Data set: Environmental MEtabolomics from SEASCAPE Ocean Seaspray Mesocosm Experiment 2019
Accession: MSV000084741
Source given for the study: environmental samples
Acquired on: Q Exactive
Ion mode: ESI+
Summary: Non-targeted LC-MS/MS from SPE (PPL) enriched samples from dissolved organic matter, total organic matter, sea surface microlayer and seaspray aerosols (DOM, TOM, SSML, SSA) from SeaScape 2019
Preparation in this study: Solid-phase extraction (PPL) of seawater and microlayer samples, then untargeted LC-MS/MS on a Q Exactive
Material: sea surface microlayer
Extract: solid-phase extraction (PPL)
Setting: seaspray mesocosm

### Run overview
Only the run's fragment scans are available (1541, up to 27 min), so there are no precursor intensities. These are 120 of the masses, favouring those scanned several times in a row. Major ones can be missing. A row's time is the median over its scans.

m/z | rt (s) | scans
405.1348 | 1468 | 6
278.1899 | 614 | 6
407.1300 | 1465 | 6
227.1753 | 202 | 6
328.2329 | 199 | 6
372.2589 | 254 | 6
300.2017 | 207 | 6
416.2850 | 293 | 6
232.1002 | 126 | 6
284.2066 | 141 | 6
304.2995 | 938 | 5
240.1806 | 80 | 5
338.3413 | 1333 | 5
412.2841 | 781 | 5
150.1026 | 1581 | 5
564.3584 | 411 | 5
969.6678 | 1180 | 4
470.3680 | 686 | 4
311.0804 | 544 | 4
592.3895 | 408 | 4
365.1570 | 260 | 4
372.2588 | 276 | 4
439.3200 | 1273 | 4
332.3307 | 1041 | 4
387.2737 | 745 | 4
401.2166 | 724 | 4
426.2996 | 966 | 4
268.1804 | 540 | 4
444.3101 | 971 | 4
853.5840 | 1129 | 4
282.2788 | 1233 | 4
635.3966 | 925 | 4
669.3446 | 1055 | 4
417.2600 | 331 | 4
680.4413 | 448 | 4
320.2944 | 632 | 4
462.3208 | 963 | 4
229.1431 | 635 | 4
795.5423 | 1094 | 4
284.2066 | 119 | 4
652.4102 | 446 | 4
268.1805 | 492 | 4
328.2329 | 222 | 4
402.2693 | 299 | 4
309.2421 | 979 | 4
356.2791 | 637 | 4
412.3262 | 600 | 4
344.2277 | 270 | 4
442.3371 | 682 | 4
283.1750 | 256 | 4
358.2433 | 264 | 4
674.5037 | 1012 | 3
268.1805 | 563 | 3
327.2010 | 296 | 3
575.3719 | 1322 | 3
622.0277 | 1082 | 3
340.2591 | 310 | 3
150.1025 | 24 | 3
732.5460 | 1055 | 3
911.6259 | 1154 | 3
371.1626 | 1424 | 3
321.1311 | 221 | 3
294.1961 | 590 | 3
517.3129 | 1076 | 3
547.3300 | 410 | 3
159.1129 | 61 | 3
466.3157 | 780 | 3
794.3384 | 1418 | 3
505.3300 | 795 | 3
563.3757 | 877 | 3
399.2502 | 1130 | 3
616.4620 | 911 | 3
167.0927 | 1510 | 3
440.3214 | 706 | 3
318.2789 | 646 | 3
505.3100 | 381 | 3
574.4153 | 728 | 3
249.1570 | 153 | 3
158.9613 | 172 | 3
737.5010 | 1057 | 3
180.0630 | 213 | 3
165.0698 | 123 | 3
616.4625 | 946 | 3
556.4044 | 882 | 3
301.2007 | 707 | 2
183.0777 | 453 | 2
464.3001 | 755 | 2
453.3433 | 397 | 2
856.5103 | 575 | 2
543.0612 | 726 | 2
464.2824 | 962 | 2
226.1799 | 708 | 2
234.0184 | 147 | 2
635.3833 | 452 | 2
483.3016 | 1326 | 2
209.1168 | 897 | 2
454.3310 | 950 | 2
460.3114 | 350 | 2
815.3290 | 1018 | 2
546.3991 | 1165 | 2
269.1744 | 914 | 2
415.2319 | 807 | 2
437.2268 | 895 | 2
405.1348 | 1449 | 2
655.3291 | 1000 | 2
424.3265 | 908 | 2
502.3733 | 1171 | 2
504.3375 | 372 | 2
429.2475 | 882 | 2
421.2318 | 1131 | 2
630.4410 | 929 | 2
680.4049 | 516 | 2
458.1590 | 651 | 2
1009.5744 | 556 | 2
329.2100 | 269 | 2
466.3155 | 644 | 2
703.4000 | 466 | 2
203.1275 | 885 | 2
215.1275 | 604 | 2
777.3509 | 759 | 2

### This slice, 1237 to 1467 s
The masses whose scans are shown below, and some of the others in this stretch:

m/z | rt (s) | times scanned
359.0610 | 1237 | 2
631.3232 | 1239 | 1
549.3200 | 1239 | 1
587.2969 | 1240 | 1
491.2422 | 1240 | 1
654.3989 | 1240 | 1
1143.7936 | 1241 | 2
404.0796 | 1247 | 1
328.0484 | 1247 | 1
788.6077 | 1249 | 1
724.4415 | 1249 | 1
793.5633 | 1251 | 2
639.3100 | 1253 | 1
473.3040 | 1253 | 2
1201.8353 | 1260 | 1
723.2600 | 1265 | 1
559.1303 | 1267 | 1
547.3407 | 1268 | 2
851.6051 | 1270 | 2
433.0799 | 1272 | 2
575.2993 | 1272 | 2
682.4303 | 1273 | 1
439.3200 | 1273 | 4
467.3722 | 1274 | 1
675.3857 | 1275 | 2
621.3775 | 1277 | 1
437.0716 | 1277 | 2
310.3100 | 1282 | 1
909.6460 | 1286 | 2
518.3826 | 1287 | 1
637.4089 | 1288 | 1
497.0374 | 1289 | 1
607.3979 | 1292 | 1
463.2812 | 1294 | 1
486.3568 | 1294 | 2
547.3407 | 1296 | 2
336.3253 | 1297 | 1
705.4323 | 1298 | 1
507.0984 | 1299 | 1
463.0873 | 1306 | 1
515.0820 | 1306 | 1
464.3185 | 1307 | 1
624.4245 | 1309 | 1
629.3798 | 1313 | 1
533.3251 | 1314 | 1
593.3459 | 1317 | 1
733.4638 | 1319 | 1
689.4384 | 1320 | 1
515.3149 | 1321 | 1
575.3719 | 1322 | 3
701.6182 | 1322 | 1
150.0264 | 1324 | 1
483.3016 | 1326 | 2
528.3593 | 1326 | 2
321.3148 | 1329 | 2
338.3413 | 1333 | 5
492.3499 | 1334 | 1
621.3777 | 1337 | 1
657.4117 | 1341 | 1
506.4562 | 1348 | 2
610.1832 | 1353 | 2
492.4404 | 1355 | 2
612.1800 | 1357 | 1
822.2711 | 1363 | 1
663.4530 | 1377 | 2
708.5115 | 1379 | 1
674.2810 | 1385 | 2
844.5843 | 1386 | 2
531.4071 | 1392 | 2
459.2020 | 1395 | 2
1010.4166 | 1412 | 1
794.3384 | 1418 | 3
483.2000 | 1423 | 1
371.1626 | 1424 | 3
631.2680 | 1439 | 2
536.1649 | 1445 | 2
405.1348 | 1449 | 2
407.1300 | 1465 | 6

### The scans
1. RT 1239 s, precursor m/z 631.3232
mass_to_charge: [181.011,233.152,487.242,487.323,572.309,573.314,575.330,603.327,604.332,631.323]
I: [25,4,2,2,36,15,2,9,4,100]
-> Ion formula probably C36H48NaO8+.
Peak formulas, by exact mass:
181.011 = C6H6NaO5+
572.309 = C34H45NaO6+•
603.327 = C35H48NaO7+
631.323 = C36H48NaO8+ precursor

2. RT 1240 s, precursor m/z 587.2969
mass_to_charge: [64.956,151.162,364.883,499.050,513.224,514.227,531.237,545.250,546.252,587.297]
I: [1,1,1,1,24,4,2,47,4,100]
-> Ion formula probably C34H44NaO7+. A better scan would help confirm this.
Peak formulas, by exact mass:
513.224 = C30H34NaO6+
545.250 = C31H38NaO7+
587.297 = C34H44NaO7+ precursor

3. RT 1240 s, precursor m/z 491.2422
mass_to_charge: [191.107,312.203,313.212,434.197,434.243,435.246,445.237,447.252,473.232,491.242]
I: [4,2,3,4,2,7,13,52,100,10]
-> Ion formula probably C30H35O6+.
Peak formulas, by exact mass:
191.107 = C12H15O2+
445.237 = C29H33O4+
447.252 = C29H35O4+
473.232 = C30H33O5+
491.242 = C30H35O6+ precursor

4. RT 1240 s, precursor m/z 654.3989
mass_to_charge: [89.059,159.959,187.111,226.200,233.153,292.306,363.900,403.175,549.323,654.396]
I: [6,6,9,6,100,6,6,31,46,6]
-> The ion is C38H56NO8+. A better scan would help confirm this.
Peak formulas, by exact mass:
187.111 = C13H15O+
233.153 = C15H21O2+
403.175 = C22H27O7+
549.323 = C37H43NO3+•
654.396 = C38H56NO8+ precursor

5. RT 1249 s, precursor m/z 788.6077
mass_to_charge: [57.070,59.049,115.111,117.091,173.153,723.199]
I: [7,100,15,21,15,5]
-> Likely formula C40H82O13 ([M+NH4]+, ion C40H86NO13+). Likely class: Organooxygen compounds.
Peak formulas, by exact mass:
57.070 = C4H9+
59.049 = C3H7O+
115.111 = C7H15O+
117.091 = C6H13O2+
173.153 = C10H21O2+
Possible structures for C40H82O13 [M+NH4]+ (probability):
CCCCOCC(C)OCC(C)OCC(C)OCC(C)OCC(C)OCC(C)OCC(C)OCC(C)OCC(C)OCC(C)OCC(C)OCC(C)O 0.40
CCCCOC(C)COC(C)COC(C)COC(C)COC(C)COC(C)COC(C)COC(C)COC(C)COC(C)COC(C)COC(C)CO 0.26
not listed 0.34

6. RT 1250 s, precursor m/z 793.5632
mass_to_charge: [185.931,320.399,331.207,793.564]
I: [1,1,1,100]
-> Appears at about the same time as scan 5, and together they fit one molecule, C40H82O13, as [M+NH4]+ there and [M+Na]+ here. So this ion is probably C40H82NaO13+.

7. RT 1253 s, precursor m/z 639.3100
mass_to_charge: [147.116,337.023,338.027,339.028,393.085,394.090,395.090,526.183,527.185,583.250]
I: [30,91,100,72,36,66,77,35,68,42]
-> Ion formula probably C33H51O8P2+. What was isolated is the M+2 isotope of that ion.

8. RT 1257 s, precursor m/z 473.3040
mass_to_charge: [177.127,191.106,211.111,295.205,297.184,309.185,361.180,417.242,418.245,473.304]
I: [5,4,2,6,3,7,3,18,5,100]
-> Formula candidates: C32H41O3+ 0.65. If right, neutral C32H40O3, [M+H]+. Under C32H41O3+: assigned ions: 417.242 C28H33O3+, 361.180 C24H25O3+, 309.185 C21H25O2+, 297.184 C20H25O2+, 295.205 C21H27O+, 211.111 C15H15O+, 191.106 C12H15O2+, 177.127 C12H17O+. Precursor loses C4H8 to 417.242.

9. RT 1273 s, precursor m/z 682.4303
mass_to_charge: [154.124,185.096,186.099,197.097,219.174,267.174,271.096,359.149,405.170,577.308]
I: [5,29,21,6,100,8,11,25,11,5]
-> Ion formula probably C40H60NO8+.
Peak formulas, by exact mass:
185.096 = C13H13O+
219.174 = C15H23O+
267.174 = C19H23O+
271.096 = C16H15O4+
359.149 = C20H23O6+

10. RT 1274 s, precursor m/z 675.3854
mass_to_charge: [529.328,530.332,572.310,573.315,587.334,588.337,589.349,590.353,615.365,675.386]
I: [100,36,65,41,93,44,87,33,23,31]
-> Precursor loses C2H4O2 to 615.365, C6H10O4 to 529.328.

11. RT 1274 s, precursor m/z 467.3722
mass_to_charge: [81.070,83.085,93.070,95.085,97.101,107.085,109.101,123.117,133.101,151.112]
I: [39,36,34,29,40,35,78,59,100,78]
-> The ion is C28H51O5+.
Peak formulas, by exact mass:
81.070 = C6H9+
83.085 = C6H11+
93.070 = C7H9+
95.085 = C7H11+
97.101 = C7H13+
107.085 = C8H11+
109.101 = C8H13+
123.117 = C9H15+
133.101 = C10H13+
151.112 = C10H15O+

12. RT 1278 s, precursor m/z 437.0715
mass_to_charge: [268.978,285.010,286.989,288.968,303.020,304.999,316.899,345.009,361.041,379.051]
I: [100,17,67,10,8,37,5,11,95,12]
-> Formula candidates: C23H18ClN2O3S+ 0.12.

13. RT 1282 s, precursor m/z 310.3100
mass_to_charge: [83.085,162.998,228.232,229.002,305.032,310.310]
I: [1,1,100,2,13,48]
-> Likely formula C20H39NO ([M+H]+, ion C20H40NO+).
Peak formulas, by exact mass:
228.232 = C14H30NO+
310.310 = C20H40NO+ precursor
Possible structures for C20H39NO [M+H]+ (probability):
N-cyclohexyltetradecanamide, CCCCCCCCCCCCCC(=O)NC1CCCCC1 0.22
not listed 0.78

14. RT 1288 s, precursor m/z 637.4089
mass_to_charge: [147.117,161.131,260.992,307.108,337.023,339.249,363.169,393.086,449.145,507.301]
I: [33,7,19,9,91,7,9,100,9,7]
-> Fragments with one fitting formula: 147.117 C11H15+.

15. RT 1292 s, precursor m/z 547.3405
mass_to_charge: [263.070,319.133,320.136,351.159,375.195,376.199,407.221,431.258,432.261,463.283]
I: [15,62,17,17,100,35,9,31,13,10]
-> Ion formula probably C35H47O5+. A better scan would help confirm this.
Peak formulas, by exact mass:
263.070 = C17H11O3+
319.133 = C21H19O3+
351.159 = C22H23O4+
375.195 = C25H27O3+
407.221 = C26H31O4+
431.258 = C29H35O3+
463.283 = C30H39O4+

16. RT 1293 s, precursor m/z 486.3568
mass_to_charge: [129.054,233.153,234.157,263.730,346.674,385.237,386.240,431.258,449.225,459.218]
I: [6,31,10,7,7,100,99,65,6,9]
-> Ion formula probably C30H48NO4+.

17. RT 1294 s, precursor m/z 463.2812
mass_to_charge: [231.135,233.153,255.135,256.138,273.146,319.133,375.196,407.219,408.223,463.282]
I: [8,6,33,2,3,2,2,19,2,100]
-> Likely formula C28H40O4 ([M+Na]+, ion C28H40NaO4+). Likely class: Prenol lipids.
Peak formulas, by exact mass:
231.135 = C13H20NaO2+
233.153 = C15H21O2+
255.135 = C15H20NaO2+
273.146 = C15H22NaO3+
407.219 = C24H32NaO4+
463.282 = C28H40NaO4+ precursor
Possible structures for C28H40O4 [M+Na]+ (probability):
CCCCCC=CC(C)=CC=CC(=O)OC1CCC2C(O)c3occ(C)c3CC2(C)C1C 0.06
CCCCCC=CC(C)=CC=CC(=O)OC1CCC2C(=O)C(=O)C(=C(C)C)CC2(C)C1C (in silico) 0.06
not listed 0.88

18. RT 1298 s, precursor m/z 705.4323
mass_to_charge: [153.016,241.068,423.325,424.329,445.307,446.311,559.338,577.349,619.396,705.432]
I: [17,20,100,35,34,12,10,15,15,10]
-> Ion formula probably C41H62NaO8+.
Peak formulas, by exact mass:
153.016 = C5H6NaO4+
241.068 = C9H14NaO6+
423.325 = C29H43O2+
445.307 = C29H42NaO2+
559.338 = C34H48NaO5+
577.349 = C34H50NaO6+
619.396 = C37H56NaO6+
705.432 = C41H62NaO8+ precursor

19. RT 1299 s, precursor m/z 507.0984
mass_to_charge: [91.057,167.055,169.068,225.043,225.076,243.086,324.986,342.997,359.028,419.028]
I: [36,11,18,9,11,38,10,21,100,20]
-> Likely siloxane background ion.

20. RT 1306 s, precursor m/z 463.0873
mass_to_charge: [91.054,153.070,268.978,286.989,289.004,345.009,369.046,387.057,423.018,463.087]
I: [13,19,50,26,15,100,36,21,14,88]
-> Formula candidates: C25H20ClN2O3S+ 0.23. Fragments with one fitting formula: 153.070 C12H9+, 91.054 C7H7+.

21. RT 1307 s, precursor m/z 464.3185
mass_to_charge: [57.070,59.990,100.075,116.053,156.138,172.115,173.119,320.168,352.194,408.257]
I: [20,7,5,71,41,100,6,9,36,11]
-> Likely formula C27H45NO3S ([M+H]+, ion C27H46NO3S+).
Peak formulas, by exact mass:
57.070 = C4H9+
59.990 = CH2NS+
100.075 = C5H10NO+
116.053 = C5H10NS+
156.138 = C9H18NO+
172.115 = C9H18NS+
320.168 = C18H26NO2S+
352.194 = C19H30NO3S+
408.257 = C23H38NO3S+

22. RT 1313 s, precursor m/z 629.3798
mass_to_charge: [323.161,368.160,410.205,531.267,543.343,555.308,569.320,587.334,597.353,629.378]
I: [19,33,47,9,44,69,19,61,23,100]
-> Precursor loses CH4O to 597.353, C3H6 to 587.334.

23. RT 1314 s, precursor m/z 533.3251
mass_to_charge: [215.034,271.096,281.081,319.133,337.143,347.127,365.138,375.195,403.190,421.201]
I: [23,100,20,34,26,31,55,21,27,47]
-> Formula candidates: C34H45O5+ 0.82; C26H49N2O7S+ 0.09. Under C34H45O5+: fragments: 421.201 C26H29O5+, 403.190 C26H27O4+, 375.195 C25H27O3+, 365.138 C22H21O5+, 347.127 C22H19O4+, 337.143 C21H21O4+, 319.133 C21H19O3+, 281.081 C17H13O4+, 271.096 C16H15O4+, 215.034 C12H7O4+.

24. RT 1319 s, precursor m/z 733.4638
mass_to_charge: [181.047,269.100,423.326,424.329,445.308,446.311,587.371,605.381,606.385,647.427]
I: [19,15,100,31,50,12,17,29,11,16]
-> Likely formula C43H66O8 ([M+Na]+, ion C43H66NaO8+).
Peak formulas, by exact mass:
181.047 = C7H10NaO4+
269.100 = C11H18NaO6+
423.326 = C29H43O2+
445.308 = C29H42NaO2+
587.371 = C36H52NaO5+
647.427 = C39H60NaO6+

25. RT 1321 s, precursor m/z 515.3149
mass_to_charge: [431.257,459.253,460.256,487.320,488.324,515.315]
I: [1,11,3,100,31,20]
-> Precursor loses CO to 487.320, C4H8 to 459.253.

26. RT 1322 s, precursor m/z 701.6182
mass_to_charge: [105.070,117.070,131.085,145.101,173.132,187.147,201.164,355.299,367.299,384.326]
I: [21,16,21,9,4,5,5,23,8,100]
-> [M+H]+ of C44H80N2O4; a weak lead is CCCCCCC(O)CCCCCCCCCCC(=O)NCc1cccc(CNC(=O)CCCCCCCCCCC(O)CCCCCC)c1 or something close to it.
Peak formulas, by exact mass:
105.070 = C8H9+
117.070 = C9H9+
131.085 = C10H11+
145.101 = C11H13+
173.132 = C13H17+
187.147 = C14H19+
201.164 = C15H21+
355.299 = C25H39O+
367.299 = C26H39O+
384.326 = C26H42NO+

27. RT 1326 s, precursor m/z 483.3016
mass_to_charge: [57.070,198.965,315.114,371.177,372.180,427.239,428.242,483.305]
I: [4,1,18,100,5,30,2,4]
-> Likely formula C30H43O3P ([M+H]+, ion C30H44O3P+). Likely class: Benzene and substituted derivatives.
Peak formulas, by exact mass:
315.114 = C18H20O3P+
371.177 = C22H28O3P+
427.239 = C26H36O3P+
483.305 = C30H44O3P+ precursor
Possible structures for C30H43O3P [M+H]+ (probability):
CC(C)(C)c1cc2c(c(C(C)(C)C)c1)OP(C=O)Oc1c(cc(C(C)(C)C)cc1C(C)(C)C)C2 0.21
not listed 0.79

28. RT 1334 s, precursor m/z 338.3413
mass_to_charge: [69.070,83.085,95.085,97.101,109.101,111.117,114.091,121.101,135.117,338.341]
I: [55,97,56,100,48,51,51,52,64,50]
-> Likely formula C22H43NO ([M+H]+, ion C22H44NO+). Likely class: Fatty Acyls.
Peak formulas, by exact mass:
69.070 = C5H9+
83.085 = C6H11+
95.085 = C7H11+
97.101 = C7H13+
109.101 = C8H13+
111.117 = C8H15+
114.091 = C6H12NO+
121.101 = C9H13+
135.117 = C10H15+
338.341 = C22H44NO+ precursor

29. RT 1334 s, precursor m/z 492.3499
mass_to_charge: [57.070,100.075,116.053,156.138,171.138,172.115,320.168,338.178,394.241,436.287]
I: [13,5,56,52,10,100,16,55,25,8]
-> The ion is C29H50NO3S+.
Peak formulas, by exact mass:
57.070 = C4H9+
100.075 = C5H10NO+
116.053 = C5H10NS+
156.138 = C9H18NO+
171.138 = C10H19O2+
172.115 = C9H18NS+
320.168 = C18H26NO2S+
338.178 = C18H28NO3S+
394.241 = C22H36NO3S+
436.287 = C25H42NO3S+

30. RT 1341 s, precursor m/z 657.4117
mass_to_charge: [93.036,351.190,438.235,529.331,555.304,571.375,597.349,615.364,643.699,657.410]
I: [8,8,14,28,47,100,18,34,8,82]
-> Precursor loses C3H6 to 615.364.

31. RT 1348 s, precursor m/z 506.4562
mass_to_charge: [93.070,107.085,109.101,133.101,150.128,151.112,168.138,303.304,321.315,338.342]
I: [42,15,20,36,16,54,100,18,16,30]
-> The ion is C32H60NO3+.
Peak formulas, by exact mass:
93.070 = C7H9+
107.085 = C8H11+
109.101 = C8H13+
133.101 = C10H13+
150.128 = C10H16N+
151.112 = C10H15O+
168.138 = C10H18NO+
303.304 = C22H39+
321.315 = C22H41O+
338.342 = C22H44NO+

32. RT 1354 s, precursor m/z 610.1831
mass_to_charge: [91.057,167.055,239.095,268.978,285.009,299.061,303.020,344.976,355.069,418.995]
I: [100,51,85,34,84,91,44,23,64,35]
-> Likely siloxane background ion.

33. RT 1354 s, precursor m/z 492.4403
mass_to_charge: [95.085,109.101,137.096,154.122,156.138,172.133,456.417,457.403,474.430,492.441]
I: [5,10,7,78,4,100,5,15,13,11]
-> Ion formula probably C31H58NO3+.
Peak formulas, by exact mass:
95.085 = C7H11+
109.101 = C8H13+
137.096 = C9H13O+
154.122 = C9H16NO+
156.138 = C9H18NO+
172.133 = C9H18NO2+
457.403 = C31H53O2+
474.430 = C31H56NO2+
492.441 = C31H58NO3+ precursor

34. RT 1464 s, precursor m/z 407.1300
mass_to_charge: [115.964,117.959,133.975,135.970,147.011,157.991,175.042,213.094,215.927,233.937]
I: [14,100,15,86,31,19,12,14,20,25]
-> Formula candidates: C16H27N2O6S2+ 0.12.

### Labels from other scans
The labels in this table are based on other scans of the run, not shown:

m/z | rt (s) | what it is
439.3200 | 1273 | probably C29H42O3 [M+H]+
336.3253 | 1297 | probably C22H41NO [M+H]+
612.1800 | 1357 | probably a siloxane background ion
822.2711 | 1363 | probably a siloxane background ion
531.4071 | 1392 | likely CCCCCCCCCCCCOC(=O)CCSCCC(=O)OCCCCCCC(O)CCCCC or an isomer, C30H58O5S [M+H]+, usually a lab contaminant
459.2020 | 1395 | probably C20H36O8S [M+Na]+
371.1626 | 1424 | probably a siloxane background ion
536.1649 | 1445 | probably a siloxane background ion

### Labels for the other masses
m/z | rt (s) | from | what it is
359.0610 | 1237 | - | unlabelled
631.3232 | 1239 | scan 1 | tentatively C36H48NaO8+
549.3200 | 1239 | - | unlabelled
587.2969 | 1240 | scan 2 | tentatively C34H44NaO7+
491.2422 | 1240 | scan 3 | tentatively C30H35O6+
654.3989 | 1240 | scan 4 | probably C38H56NO8+
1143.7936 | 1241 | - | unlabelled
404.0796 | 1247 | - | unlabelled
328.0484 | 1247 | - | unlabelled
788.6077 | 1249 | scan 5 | probably C40H82O13 [M+NH4]+
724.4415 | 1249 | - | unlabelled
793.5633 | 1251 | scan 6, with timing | probably [M+Na]+ of the molecule that gives 788.6077 (C40H82O13)
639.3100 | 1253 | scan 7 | perhaps an isotope peak of C33H51O8P2+
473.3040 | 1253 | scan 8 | unlabelled
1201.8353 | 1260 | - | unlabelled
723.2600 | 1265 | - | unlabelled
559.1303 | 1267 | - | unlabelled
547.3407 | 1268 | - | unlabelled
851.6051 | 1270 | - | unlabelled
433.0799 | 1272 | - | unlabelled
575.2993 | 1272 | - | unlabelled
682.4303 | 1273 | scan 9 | tentatively C40H60NO8+
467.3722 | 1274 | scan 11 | C28H51O5+
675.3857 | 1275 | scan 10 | unlabelled
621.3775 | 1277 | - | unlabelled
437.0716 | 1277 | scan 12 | unlabelled
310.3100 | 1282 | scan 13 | probably C20H39NO [M+H]+
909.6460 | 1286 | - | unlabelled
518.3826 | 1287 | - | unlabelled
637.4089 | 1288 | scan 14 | unlabelled
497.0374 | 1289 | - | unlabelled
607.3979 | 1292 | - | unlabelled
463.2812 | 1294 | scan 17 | probably C28H40O4 [M+Na]+
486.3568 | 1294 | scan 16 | tentatively C30H48NO4+
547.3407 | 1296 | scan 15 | tentatively C35H47O5+
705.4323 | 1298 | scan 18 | tentatively C41H62NaO8+
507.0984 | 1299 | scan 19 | probably a siloxane background ion
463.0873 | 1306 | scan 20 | unlabelled
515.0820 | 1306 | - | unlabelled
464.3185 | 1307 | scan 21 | probably C27H45NO3S [M+H]+
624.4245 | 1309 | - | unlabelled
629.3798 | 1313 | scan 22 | unlabelled
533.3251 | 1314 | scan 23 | unlabelled
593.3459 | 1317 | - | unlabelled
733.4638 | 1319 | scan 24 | probably C43H66O8 [M+Na]+
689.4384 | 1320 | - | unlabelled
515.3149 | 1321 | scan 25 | unlabelled
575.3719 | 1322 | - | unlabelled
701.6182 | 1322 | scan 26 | tentatively CCCCCCC(O)CCCCCCCCCCC(=O)NCc1cccc(CNC(=O)CCCCCCCCCCC(O)CCCCCC)c1 or an isomer, C44H80N2O4 [M+H]+, usually a lab contaminant
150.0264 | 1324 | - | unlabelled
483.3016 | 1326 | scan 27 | probably C30H43O3P [M+H]+
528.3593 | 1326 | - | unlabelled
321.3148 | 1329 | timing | probably [M+H-NH3]+ of the molecule that gives 338.3413 (C22H43NO)
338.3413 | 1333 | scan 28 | probably C22H43NO [M+H]+
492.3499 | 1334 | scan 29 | C29H50NO3S+
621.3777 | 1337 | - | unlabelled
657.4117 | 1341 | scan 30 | unlabelled
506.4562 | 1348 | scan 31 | C32H60NO3+
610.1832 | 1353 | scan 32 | probably a siloxane background ion
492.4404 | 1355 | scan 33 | tentatively C31H58NO3+
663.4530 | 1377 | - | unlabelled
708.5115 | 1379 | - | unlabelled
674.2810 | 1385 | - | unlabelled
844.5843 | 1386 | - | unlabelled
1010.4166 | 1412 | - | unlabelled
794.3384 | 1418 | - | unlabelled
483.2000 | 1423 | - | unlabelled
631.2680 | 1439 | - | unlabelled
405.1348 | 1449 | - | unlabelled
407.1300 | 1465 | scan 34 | unlabelled

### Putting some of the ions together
- At 1249 s, 2 masses probably come from one molecule, C40H82O13: 788.6077 [M+NH4]+ and 793.5633 [M+Na]+.
- At 1333 s, 2 masses probably come from one molecule, C22H43NO: 338.3413 [M+H]+ and 321.3148 [M+H-NH3]+.